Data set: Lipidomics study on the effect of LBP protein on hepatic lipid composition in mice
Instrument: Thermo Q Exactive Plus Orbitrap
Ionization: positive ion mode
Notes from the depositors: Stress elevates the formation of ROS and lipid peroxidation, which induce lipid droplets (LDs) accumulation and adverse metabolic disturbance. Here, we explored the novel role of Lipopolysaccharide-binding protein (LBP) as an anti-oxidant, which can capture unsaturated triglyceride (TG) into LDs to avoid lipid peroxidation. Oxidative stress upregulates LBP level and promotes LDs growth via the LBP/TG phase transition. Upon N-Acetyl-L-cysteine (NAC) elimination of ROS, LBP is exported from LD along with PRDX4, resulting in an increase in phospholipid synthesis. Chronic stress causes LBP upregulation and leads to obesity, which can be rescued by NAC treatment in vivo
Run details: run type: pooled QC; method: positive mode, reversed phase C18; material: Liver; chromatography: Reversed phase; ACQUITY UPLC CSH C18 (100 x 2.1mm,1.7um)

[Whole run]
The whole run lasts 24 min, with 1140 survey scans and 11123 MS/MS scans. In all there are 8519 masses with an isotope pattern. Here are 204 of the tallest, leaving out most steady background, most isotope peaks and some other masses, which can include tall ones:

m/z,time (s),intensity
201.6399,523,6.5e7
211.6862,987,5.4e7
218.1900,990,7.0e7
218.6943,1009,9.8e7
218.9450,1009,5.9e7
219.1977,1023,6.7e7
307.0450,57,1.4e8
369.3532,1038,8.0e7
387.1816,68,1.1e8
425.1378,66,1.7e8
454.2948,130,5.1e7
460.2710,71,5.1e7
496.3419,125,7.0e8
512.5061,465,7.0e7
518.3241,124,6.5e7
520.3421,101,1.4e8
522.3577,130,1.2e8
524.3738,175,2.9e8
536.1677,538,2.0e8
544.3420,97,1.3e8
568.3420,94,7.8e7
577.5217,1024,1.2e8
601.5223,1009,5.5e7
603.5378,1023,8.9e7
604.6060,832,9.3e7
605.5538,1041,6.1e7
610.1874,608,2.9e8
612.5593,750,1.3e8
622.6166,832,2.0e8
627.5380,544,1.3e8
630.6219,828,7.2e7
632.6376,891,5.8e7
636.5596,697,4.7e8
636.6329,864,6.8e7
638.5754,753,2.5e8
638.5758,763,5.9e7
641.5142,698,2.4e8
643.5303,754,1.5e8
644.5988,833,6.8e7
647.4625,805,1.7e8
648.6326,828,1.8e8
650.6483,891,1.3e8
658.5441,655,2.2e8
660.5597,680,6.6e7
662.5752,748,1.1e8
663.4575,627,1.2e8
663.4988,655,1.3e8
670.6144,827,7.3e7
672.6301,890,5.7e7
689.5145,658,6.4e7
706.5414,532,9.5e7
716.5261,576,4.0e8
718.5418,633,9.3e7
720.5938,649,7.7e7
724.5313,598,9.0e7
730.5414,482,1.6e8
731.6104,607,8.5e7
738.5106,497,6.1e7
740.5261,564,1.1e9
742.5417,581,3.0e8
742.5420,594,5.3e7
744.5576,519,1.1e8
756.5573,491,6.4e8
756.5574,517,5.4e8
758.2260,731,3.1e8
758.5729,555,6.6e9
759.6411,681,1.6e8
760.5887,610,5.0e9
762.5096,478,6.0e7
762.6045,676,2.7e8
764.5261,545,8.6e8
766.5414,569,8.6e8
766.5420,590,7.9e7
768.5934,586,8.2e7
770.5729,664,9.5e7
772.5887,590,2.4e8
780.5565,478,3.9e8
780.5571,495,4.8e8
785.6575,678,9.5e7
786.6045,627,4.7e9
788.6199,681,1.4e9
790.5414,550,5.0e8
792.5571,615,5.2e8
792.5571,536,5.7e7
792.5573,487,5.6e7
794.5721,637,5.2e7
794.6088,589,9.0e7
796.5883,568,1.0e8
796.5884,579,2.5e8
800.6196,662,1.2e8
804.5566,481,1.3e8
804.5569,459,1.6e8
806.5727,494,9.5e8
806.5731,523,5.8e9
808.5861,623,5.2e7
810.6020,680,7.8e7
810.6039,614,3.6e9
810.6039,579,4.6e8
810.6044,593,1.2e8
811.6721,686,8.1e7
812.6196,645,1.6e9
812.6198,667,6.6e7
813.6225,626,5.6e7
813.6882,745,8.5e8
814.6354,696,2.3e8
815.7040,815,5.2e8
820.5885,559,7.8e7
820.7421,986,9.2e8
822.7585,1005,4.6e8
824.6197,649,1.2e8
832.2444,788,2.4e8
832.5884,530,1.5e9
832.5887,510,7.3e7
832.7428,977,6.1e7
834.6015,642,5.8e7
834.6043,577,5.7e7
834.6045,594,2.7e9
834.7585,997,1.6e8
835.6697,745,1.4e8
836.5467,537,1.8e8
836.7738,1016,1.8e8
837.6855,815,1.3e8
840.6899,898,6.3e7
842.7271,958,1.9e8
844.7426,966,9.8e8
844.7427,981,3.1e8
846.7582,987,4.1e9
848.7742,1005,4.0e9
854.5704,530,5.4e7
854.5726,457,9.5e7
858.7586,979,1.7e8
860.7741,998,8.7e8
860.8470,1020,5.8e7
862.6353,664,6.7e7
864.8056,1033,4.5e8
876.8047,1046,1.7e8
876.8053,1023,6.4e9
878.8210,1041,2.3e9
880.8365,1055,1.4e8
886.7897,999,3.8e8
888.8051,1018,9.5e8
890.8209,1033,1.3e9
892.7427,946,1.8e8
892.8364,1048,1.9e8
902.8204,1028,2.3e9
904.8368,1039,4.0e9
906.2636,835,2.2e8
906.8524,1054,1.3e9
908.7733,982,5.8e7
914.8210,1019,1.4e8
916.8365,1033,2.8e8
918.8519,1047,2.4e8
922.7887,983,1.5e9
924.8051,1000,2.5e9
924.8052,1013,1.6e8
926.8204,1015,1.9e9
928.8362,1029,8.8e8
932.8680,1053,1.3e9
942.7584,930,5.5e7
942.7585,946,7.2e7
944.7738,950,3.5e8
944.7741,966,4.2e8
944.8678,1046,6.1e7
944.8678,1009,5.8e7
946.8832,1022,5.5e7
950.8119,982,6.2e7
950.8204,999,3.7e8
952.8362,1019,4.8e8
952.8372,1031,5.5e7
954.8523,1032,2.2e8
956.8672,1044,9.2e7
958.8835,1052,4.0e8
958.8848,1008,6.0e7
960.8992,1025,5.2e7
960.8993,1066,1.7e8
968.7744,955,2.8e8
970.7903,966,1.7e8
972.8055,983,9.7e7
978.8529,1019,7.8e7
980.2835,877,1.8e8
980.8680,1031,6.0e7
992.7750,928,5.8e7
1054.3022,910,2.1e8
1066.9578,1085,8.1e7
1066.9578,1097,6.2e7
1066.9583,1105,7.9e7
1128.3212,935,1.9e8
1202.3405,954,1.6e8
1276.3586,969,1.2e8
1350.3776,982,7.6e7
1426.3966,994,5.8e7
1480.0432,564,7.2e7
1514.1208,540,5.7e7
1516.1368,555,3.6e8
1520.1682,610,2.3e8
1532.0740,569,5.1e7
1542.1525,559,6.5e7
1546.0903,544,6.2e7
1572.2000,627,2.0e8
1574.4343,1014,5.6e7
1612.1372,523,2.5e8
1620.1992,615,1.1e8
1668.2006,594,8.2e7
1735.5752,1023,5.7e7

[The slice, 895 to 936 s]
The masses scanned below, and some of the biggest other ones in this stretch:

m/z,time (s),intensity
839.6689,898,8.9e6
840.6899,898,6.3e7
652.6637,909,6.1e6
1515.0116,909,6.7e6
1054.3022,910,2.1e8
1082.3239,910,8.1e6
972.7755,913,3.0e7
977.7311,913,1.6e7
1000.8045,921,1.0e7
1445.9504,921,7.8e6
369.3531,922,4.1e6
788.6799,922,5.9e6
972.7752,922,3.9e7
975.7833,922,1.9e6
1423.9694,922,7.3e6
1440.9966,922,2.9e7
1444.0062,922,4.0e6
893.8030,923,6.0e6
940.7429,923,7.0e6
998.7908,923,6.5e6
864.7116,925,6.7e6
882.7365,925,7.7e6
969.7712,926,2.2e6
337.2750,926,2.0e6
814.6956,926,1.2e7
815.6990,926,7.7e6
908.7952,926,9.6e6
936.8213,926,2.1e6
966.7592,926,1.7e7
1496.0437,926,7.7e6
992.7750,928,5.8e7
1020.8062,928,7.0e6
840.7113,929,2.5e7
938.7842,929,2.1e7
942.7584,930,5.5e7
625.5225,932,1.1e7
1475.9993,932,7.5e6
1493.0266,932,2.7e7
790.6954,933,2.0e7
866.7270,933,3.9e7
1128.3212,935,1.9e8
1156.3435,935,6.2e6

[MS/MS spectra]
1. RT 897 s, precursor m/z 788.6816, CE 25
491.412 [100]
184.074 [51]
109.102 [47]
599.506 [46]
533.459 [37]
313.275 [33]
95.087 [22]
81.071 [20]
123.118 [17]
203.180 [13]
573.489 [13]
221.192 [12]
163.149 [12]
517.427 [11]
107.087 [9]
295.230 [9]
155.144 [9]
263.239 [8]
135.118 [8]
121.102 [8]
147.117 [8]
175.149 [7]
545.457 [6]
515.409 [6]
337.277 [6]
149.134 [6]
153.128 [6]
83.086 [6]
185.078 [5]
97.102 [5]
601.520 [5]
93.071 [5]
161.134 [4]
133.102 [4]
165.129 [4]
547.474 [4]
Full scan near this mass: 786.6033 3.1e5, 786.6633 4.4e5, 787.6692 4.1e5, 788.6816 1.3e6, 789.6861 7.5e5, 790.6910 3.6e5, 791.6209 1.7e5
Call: Level 3: TG 46:4 | C49H86O6 | [M+NH4]+.
Peak assignments: 599.506: C39H67O4+ | 533.459: C34H61O4+ | 491.412: C31H55O4+ | 337.277: C21H37O3+ | 295.230: C18H31O3+ | 263.239: C18H31O+ | 221.192: C15H25O+ | 175.149: C13H19+ | 163.149: C12H19+ | 161.134: C12H17+ | 155.144: C10H19O+ | 153.128: C10H17O+ | 149.134: C11H17+ | 147.117: C11H15+ | 135.118: C10H15+ | 133.102: C10H13+ | 123.118: C9H15+ | 121.102: C9H13+ | 109.102: C8H13+ | 107.087: C8H11+ | 97.102: C7H13+ | 95.087: C7H11+ | 93.071: C7H9+ | 83.086: C6H11+ | 81.071: C6H9+

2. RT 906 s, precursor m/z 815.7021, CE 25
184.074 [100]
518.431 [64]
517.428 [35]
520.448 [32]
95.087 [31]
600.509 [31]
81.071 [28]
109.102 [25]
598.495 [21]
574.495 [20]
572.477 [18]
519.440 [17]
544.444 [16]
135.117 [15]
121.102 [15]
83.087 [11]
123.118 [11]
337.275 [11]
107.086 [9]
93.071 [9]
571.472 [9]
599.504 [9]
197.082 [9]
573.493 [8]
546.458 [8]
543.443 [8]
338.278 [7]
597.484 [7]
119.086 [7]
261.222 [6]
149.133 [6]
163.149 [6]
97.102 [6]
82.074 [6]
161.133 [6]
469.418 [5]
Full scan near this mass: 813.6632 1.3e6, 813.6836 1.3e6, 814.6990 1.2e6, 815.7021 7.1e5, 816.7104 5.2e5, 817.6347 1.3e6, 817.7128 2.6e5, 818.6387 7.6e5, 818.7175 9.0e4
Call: Level 3: SM 42:1;O2 | C47H95N2O6P | [M+H]+.
Peak assignments: 337.275: C21H37O3+ | 184.074: C5H15NO4P+ | 163.149: C12H19+ | 161.133: C12H17+ | 149.133: C11H17+ | 135.117: C10H15+ | 123.118: C9H15+ | 121.102: C9H13+ | 119.086: C9H11+ | 109.102: C8H13+ | 107.086: C8H11+ | 97.102: C7H13+ | 95.087: C7H11+ | 93.071: C7H9+ | 83.087: C6H11+ | 81.071: C6H9+

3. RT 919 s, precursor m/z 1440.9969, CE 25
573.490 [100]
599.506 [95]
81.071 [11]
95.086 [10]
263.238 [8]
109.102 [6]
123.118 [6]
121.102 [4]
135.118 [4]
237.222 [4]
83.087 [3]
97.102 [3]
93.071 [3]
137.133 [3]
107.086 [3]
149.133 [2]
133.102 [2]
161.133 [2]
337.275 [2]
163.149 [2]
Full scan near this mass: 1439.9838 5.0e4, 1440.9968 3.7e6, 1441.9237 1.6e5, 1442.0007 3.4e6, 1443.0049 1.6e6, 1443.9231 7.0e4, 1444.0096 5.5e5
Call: Best ion formula, uncertain: C79H144NO17P2+. Some main peaks are unassigned, so the spectrum may be mixed.

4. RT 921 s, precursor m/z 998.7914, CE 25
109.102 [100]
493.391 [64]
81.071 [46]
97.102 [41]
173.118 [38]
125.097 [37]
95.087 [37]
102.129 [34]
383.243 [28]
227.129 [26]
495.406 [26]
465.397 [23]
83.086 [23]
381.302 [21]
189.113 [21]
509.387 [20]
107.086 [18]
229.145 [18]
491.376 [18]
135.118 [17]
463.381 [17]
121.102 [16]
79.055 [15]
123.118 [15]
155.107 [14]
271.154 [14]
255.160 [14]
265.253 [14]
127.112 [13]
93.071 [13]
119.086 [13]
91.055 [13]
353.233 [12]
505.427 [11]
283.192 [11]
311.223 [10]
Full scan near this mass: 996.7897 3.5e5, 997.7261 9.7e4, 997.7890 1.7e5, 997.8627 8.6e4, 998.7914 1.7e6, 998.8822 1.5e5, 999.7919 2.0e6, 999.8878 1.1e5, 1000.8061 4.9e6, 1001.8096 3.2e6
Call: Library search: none. No confident formula. By mass alone: 135.118 C10H15+, 125.097 C8H13O+, 123.118 C9H15+, 121.102 C9H13+, 119.086 C9H11+, 109.102 C8H13+, 107.086 C8H11+, 102.129 C6H16N+, 97.102 C7H13+, 95.087 C7H11+, 93.071 C7H9+, 91.055 C7H7+, 83.086 C6H11+, 81.071 C6H9+, 79.055 C6H7+.

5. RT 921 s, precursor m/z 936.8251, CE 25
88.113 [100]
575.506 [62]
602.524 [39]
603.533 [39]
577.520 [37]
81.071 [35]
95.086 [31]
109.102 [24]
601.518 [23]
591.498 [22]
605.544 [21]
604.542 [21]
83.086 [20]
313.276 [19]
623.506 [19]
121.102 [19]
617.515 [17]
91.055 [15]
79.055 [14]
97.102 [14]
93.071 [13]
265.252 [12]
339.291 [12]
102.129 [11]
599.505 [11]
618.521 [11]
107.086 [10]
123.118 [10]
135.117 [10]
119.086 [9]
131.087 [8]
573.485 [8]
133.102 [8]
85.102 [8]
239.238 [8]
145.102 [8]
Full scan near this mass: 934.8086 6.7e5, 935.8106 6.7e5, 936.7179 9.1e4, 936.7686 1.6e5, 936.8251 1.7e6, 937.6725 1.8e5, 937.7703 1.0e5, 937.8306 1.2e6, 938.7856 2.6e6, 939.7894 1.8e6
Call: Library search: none. No confident formula. By mass alone: 145.102 C11H13+, 133.102 C10H13+, 131.087 C10H11+, 123.118 C9H15+, 121.102 C9H13+, 119.086 C9H11+, 109.102 C8H13+, 107.086 C8H11+, 102.129 C6H16N+, 97.102 C7H13+, 95.086 C7H11+, 93.071 C7H9+, 91.055 C7H7+, 88.113 C5H14N+, 85.102 C6H13+, 83.086 C6H11+, 81.071 C6H9+, 79.055 C6H7+. Often a marker: 91.055 (benzyl or tropylium); isomers are possible.

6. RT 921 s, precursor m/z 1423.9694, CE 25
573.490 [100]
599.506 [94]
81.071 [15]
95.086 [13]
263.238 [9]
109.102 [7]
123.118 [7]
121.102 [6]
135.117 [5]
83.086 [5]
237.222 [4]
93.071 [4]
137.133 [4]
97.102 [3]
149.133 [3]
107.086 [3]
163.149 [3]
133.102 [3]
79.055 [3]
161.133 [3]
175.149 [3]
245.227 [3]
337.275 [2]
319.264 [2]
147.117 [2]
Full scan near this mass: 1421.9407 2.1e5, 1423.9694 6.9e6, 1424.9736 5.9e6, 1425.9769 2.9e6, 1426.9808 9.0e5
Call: Appears at about the same time as scan 3, and the two masses fit one molecule, C79H140O17P2, as [M+NH4]+ there and [M+H]+ here. So this ion is probably C79H141O17P2+.

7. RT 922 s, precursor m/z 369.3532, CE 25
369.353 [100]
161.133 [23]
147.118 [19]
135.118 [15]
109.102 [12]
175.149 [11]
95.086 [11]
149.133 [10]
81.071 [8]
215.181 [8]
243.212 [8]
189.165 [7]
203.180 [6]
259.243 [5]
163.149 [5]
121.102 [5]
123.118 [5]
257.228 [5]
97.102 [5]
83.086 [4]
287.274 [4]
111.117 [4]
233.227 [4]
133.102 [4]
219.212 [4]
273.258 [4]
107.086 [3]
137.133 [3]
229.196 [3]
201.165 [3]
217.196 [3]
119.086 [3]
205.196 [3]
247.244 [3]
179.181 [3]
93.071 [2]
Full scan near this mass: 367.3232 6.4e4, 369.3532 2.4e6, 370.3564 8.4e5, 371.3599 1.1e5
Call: Composition C27H45+; not identified further. Estimated probability 1.00. Class: Steroids and steroid derivatives.
Peak assignments: 369.353: C27H45+ (precursor) | 257.228: C19H29+ | 247.244: C18H31+ | 243.212: C18H27+ | 233.227: C17H29+ | 219.212: C16H27+ | 217.196: C16H25+ | 215.181: C16H23+ | 203.180: C15H23+ | 201.165: C15H21+ | 189.165: C14H21+ | 179.181: C13H23+ | 175.149: C13H19+ | 163.149: C12H19+ | 161.133: C12H17+ | 149.133: C11H17+ | 147.118: C11H15+ | 137.133: C10H17+ | 135.118: C10H15+ | 133.102: C10H13+ | 123.118: C9H15+ | 121.102: C9H13+ | 119.086: C9H11+ | 111.117: C8H15+ | 109.102: C8H13+ | 107.086: C8H11+ | 97.102: C7H13+ | 95.086: C7H11+ | 93.071: C7H9+ | 83.086: C6H11+ | 81.071: C6H9+

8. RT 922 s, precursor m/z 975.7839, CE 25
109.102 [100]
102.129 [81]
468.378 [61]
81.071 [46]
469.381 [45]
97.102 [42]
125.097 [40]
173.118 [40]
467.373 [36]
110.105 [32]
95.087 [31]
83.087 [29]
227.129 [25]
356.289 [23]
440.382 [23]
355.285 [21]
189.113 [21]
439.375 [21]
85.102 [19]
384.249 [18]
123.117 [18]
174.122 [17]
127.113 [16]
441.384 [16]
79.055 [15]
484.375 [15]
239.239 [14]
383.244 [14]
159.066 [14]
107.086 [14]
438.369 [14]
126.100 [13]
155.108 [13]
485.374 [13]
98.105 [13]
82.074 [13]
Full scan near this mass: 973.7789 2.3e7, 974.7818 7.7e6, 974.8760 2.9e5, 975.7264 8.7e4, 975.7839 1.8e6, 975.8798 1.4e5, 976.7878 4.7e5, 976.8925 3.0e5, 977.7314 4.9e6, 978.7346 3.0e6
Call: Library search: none. No confident formula. By mass alone: 155.108 C9H15O2+, 127.113 C8H15O+, 125.097 C8H13O+, 123.117 C9H15+, 109.102 C8H13+, 107.086 C8H11+, 102.129 C6H16N+, 97.102 C7H13+, 95.087 C7H11+, 85.102 C6H13+, 83.087 C6H11+, 81.071 C6H9+, 79.055 C6H7+.

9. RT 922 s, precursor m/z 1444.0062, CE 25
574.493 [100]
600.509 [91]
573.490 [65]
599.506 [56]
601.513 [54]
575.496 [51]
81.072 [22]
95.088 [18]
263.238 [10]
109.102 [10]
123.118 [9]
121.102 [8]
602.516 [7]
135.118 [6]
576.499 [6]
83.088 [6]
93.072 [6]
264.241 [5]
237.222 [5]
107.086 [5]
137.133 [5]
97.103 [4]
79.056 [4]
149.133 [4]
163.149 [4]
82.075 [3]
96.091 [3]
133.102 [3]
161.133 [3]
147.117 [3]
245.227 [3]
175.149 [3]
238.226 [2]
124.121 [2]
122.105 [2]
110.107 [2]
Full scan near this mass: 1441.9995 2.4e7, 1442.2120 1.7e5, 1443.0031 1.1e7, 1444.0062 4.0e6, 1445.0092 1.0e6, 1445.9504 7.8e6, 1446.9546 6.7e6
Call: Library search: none. No confident formula. By mass alone: 135.118 C10H15+, 123.118 C9H15+, 121.102 C9H13+, 109.102 C8H13+.

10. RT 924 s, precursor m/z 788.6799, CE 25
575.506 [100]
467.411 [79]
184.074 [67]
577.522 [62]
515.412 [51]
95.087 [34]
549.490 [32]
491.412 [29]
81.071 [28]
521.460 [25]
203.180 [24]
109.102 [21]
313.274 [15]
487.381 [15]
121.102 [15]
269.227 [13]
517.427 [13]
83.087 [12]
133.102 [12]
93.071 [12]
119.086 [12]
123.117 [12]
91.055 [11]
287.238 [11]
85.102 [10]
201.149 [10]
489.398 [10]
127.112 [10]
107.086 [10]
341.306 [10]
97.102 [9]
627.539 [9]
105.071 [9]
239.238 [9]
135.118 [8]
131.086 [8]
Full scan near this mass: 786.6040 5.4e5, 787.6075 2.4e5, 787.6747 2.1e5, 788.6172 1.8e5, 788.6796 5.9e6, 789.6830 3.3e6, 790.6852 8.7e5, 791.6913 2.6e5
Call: Lipid: TG 46:4 (C49H86O6, [M+NH4]+).
Peak assignments: 627.539: C41H71O4+ | 577.522: C37H69O4+ | 549.490: C35H65O4+ | 521.460: C33H61O4+ | 515.412: C33H55O4+ | 491.412: C31H55O4+ | 489.398: C31H53O4+ | 487.381: C31H51O4+ | 287.238: C20H31O+ | 239.238: C16H31O+ | 203.180: C15H23+ | 135.118: C10H15+ | 133.102: C10H13+ | 131.086: C10H11+ | 127.112: C8H15O+ | 123.117: C9H15+ | 121.102: C9H13+ | 119.086: C9H11+ | 109.102: C8H13+ | 107.086: C8H11+ | 105.071: C8H9+ | 97.102: C7H13+ | 95.087: C7H11+ | 93.071: C7H9+ | 91.055: C7H7+ | 85.102: C6H13+ | 83.087: C6H11+ | 81.071: C6H9+

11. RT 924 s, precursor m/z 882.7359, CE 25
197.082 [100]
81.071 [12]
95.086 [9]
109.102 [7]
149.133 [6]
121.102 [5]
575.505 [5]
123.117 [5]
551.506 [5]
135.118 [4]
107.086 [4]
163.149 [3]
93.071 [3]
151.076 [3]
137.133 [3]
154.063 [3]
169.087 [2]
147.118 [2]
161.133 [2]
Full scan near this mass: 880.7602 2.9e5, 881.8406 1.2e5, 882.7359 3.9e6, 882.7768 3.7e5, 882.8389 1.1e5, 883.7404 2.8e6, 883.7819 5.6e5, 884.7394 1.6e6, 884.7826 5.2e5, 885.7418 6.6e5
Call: [M+NH4]+ of C59H92O4, probably Ubiquinol, COc1c(O)c(C)c(CC=C(C)CCC=C(C)CCC=C(C)CCC=C(C)CCC=C(C)CCC=C(C)CCC=C(C)CCC=C(C)CCC=C(C)CCC=C(C)C)c(O)c1OC. Estimated probability 0.73. Class: Prenol lipids.
Candidates for C59H92O4 [M+NH4]+, with the chance of each: Ubiquinol, COc1c(O)c(C)c(CC=C(C)CCC=C(C)CCC=C(C)CCC=C(C)CCC=C(C)CCC=C(C)CCC=C(C)CCC=C(C)CCC=C(C)CCC=C(C)C)c(O)c1OC: 73% | something else: 27%
Peak assignments: 551.506: C35H67O4+ | 197.082: C10H13O4+ from *Cc1c(C)c(O)c(OC)c(OC)c1O | 149.133: C11H17+ | 135.118: C10H15+ | 123.117: C9H15+ from *C=C(C)CCC=C(C)C | 121.102: C9H13+ | 109.102: C8H13+ | 95.086: C7H11+ | 81.071: C6H9+

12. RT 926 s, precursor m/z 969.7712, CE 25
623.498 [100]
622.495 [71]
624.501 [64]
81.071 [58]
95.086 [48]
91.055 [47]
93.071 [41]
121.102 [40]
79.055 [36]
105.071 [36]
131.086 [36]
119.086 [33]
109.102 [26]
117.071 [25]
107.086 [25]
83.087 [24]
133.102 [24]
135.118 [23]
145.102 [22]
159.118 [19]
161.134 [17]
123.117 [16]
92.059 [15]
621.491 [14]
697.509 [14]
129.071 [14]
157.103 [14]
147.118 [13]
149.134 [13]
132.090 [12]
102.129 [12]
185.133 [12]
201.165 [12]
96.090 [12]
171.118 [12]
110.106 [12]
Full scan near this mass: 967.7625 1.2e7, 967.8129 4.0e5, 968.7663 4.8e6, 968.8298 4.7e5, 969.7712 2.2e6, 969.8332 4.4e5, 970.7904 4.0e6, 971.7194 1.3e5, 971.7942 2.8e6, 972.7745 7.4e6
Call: Formula only (level 4): C62H97NO6, [M+NH4]+.
Peak assignments: 624.501: C40H66NO4+ | 623.498: C43H63N2O+ | 622.495: C36H66N2O6+• | 201.165: C15H21+ | 185.133: C14H17+ | 171.118: C13H15+ | 161.134: C12H17+ | 159.118: C12H15+ | 157.103: C12H13+ | 149.134: C11H17+ | 147.118: C11H15+ | 145.102: C11H13+ | 135.118: C10H15+ | 133.102: C10H13+ | 131.086: C10H11+ | 129.071: C10H9+ | 123.117: C9H15+ | 121.102: C9H13+ | 119.086: C9H11+ | 117.071: C9H9+ | 109.102: C8H13+ | 107.086: C8H11+ | 105.071: C8H9+ | 102.129: C6H16N+ | 95.086: C7H11+ | 93.071: C7H9+ | 91.055: C7H7+ | 83.087: C6H11+ | 81.071: C6H9+ | 79.055: C6H7+

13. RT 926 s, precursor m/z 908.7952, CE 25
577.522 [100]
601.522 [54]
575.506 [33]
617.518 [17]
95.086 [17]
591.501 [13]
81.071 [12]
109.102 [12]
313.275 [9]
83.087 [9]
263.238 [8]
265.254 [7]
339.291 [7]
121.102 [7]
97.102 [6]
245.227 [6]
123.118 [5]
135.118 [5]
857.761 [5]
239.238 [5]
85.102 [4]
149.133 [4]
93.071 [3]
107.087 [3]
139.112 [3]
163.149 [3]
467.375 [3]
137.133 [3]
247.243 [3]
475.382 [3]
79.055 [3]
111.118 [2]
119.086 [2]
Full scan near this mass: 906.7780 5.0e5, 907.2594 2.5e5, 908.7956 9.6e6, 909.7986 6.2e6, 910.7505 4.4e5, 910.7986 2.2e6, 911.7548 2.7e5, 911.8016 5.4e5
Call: Best ion formula, uncertain: C55H106NO8+.
Peak assignments: 591.501: C37H67O5+ | 577.522: C37H69O4+ | 575.506: C37H67O4+ | 339.291: C21H39O3+ | 313.275: C19H37O3+ | 265.254: C18H33O+ | 239.238: C16H31O+ | 135.118: C10H15+ | 123.118: C9H15+ | 121.102: C9H13+ | 109.102: C8H13+ | 97.102: C7H13+ | 95.086: C7H11+ | 83.087: C6H11+ | 81.071: C6H9+

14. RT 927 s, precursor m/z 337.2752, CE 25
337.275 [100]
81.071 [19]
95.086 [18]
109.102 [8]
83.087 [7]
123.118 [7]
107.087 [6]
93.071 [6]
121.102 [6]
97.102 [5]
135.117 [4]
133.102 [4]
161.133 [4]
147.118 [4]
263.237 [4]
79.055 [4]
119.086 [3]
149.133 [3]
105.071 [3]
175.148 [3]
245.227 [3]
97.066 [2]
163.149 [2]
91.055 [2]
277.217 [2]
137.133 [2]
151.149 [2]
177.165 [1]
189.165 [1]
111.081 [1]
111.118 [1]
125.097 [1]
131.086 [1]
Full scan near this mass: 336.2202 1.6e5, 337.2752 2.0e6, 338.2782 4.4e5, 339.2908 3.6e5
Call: Composition C21H37O3+; not identified further. May be an in-source fragment. Estimated probability 1.00.
Peak assignments: 337.275: C21H37O3+ (precursor) | 189.165: C14H21+ | 177.165: C13H21+ | 163.149: C12H19+ | 161.133: C12H17+ | 151.149: C11H19+ | 149.133: C11H17+ | 147.118: C11H15+ | 137.133: C10H17+ | 135.117: C10H15+ | 133.102: C10H13+ | 131.086: C10H11+ | 125.097: C8H13O+ | 123.118: C9H15+ | 121.102: C9H13+ | 119.086: C9H11+ | 111.118: C8H15+ | 111.081: C7H11O+ | 109.102: C8H13+ | 107.087: C8H11+ | 105.071: C8H9+ | 97.102: C7H13+ | 97.066: C6H9O+ | 95.086: C7H11+ | 93.071: C7H9+ | 91.055: C7H7+ | 83.087: C6H11+ | 81.071: C6H9+ | 79.055: C6H7+

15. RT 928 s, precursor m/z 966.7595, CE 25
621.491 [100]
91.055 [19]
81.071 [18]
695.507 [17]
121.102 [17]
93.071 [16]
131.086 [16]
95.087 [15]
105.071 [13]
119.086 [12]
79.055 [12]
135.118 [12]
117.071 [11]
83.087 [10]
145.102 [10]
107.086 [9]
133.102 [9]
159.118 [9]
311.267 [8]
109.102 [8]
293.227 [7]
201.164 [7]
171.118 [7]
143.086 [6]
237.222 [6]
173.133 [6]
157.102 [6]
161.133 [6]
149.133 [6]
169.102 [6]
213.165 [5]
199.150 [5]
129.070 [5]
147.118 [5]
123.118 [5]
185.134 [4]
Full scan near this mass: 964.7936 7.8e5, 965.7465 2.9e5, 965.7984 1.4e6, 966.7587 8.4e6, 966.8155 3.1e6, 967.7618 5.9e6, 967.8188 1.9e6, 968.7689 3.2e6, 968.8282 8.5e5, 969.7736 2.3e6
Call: [M+NH4]+ of TG 60:13, C63H96O6 (rule-based lipid annotation).
Peak assignments: 695.507: C47H67O4+ | 621.491: C41H65O4+ | 199.150: C15H19+ | 185.134: C14H17+ | 173.133: C13H17+ | 171.118: C13H15+ | 169.102: C13H13+ | 161.133: C12H17+ | 159.118: C12H15+ | 157.102: C12H13+ | 149.133: C11H17+ | 147.118: C11H15+ | 145.102: C11H13+ | 143.086: C11H11+ | 135.118: C10H15+ | 133.102: C10H13+ | 131.086: C10H11+ | 129.070: C10H9+ | 123.118: C9H15+ | 121.102: C9H13+ | 119.086: C9H11+ | 117.071: C9H9+ | 109.102: C8H13+ | 107.086: C8H11+ | 105.071: C8H9+ | 95.087: C7H11+ | 93.071: C7H9+ | 91.055: C7H7+ | 83.087: C6H11+ | 81.071: C6H9+ | 79.055: C6H7+

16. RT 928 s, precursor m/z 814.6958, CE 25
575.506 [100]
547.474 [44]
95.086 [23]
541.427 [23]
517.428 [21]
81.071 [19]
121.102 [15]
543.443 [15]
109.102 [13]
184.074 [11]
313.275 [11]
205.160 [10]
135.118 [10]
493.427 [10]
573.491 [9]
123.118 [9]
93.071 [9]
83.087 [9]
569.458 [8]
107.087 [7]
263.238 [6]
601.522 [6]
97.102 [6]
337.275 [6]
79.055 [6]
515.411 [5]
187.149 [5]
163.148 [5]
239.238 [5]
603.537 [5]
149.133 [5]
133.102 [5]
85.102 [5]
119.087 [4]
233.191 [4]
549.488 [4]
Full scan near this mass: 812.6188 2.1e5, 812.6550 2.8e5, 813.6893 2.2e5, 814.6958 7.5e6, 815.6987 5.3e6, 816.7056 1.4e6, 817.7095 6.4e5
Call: [M+NH4]+ of TG 48:5, C51H88O6 (rule-based lipid annotation).
Peak assignments: 601.522: C39H69O4+ | 573.491: C37H65O4+ | 517.428: C33H57O4+ | 313.275: C19H37O3+ | 239.238: C16H31O+ | 205.160: C14H21O+ | 187.149: C14H19+ | 149.133: C11H17+ | 135.118: C10H15+ | 133.102: C10H13+ | 123.118: C9H15+ | 121.102: C9H13+ | 119.087: C9H11+ | 109.102: C8H13+ | 107.087: C8H11+ | 97.102: C7H13+ | 95.086: C7H11+ | 93.071: C7H9+ | 85.102: C6H13+ | 83.087: C6H11+ | 81.071: C6H9+ | 79.055: C6H7+

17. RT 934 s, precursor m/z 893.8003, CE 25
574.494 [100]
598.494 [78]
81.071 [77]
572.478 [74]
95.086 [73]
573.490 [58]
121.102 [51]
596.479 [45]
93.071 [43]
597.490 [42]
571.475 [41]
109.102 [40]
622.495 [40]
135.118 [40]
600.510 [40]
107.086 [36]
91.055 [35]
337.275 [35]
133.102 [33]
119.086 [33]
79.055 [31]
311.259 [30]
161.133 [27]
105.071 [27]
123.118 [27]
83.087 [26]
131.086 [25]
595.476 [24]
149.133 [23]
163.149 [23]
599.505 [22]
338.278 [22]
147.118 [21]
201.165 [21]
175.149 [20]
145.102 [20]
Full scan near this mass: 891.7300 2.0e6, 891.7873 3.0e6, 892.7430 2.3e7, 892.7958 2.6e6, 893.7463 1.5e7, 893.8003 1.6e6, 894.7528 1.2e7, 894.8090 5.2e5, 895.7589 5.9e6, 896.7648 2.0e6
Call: Best ion formula, uncertain: C55H106NO7+. What was isolated is the M+1 isotope of that ion. Estimated probability 0.80. The spectrum may be mixed.

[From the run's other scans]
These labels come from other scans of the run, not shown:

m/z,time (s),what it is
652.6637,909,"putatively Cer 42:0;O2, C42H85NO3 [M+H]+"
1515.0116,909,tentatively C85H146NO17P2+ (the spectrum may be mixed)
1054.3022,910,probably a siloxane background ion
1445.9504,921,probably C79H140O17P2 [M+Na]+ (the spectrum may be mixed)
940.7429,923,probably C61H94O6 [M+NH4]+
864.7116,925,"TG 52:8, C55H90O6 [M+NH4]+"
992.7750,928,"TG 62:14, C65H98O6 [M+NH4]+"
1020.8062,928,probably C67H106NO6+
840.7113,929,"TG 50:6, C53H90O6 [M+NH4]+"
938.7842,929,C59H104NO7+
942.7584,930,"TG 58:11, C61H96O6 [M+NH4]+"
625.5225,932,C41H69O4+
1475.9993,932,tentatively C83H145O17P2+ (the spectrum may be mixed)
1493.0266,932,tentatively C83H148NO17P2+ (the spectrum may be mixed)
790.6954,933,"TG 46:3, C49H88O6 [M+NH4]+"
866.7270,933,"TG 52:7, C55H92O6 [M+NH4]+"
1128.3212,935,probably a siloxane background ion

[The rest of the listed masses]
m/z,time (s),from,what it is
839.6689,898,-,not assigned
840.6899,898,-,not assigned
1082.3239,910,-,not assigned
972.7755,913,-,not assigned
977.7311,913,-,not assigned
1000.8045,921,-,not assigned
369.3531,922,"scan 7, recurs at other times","C27H45+ (perhaps background, or a peak's tail)"
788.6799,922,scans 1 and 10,"TG 46:4, C49H86O6 [M+NH4]+"
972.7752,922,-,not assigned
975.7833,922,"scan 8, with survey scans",probably an isotope peak of 972.7752
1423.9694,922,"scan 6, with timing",probably [M+H]+ of the molecule that gives 1445.9504 (C79H140O17P2)
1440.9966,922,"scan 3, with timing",probably [M+NH4]+ of the molecule that gives 1445.9504 (C79H140O17P2)
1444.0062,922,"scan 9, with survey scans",probably an isotope peak of 1440.9966
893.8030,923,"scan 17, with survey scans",probably an isotope peak of 892.7993
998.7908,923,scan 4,not assigned
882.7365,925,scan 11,"likely Ubiquinol, C59H92O4 [M+NH4]+"
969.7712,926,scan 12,probably C62H97NO6 [M+NH4]+
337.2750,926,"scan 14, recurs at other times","C21H37O3+ (perhaps background, or a peak's tail)"
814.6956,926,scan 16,"TG 48:5, C51H88O6 [M+NH4]+"
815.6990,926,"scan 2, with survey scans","probably an isotope peak of 814.6956, and not the ion that its scan alone suggests"
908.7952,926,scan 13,tentatively C55H106NO8+
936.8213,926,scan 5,not assigned
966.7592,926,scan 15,"TG 60:13, C63H96O6 [M+NH4]+"
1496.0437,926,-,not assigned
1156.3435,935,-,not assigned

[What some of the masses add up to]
- At 921 s, 3 masses probably come from one molecule, C79H140O17P2: 1445.9504 [M+Na]+, 1423.9694 [M+H]+ and 1440.9966 [M+NH4]+.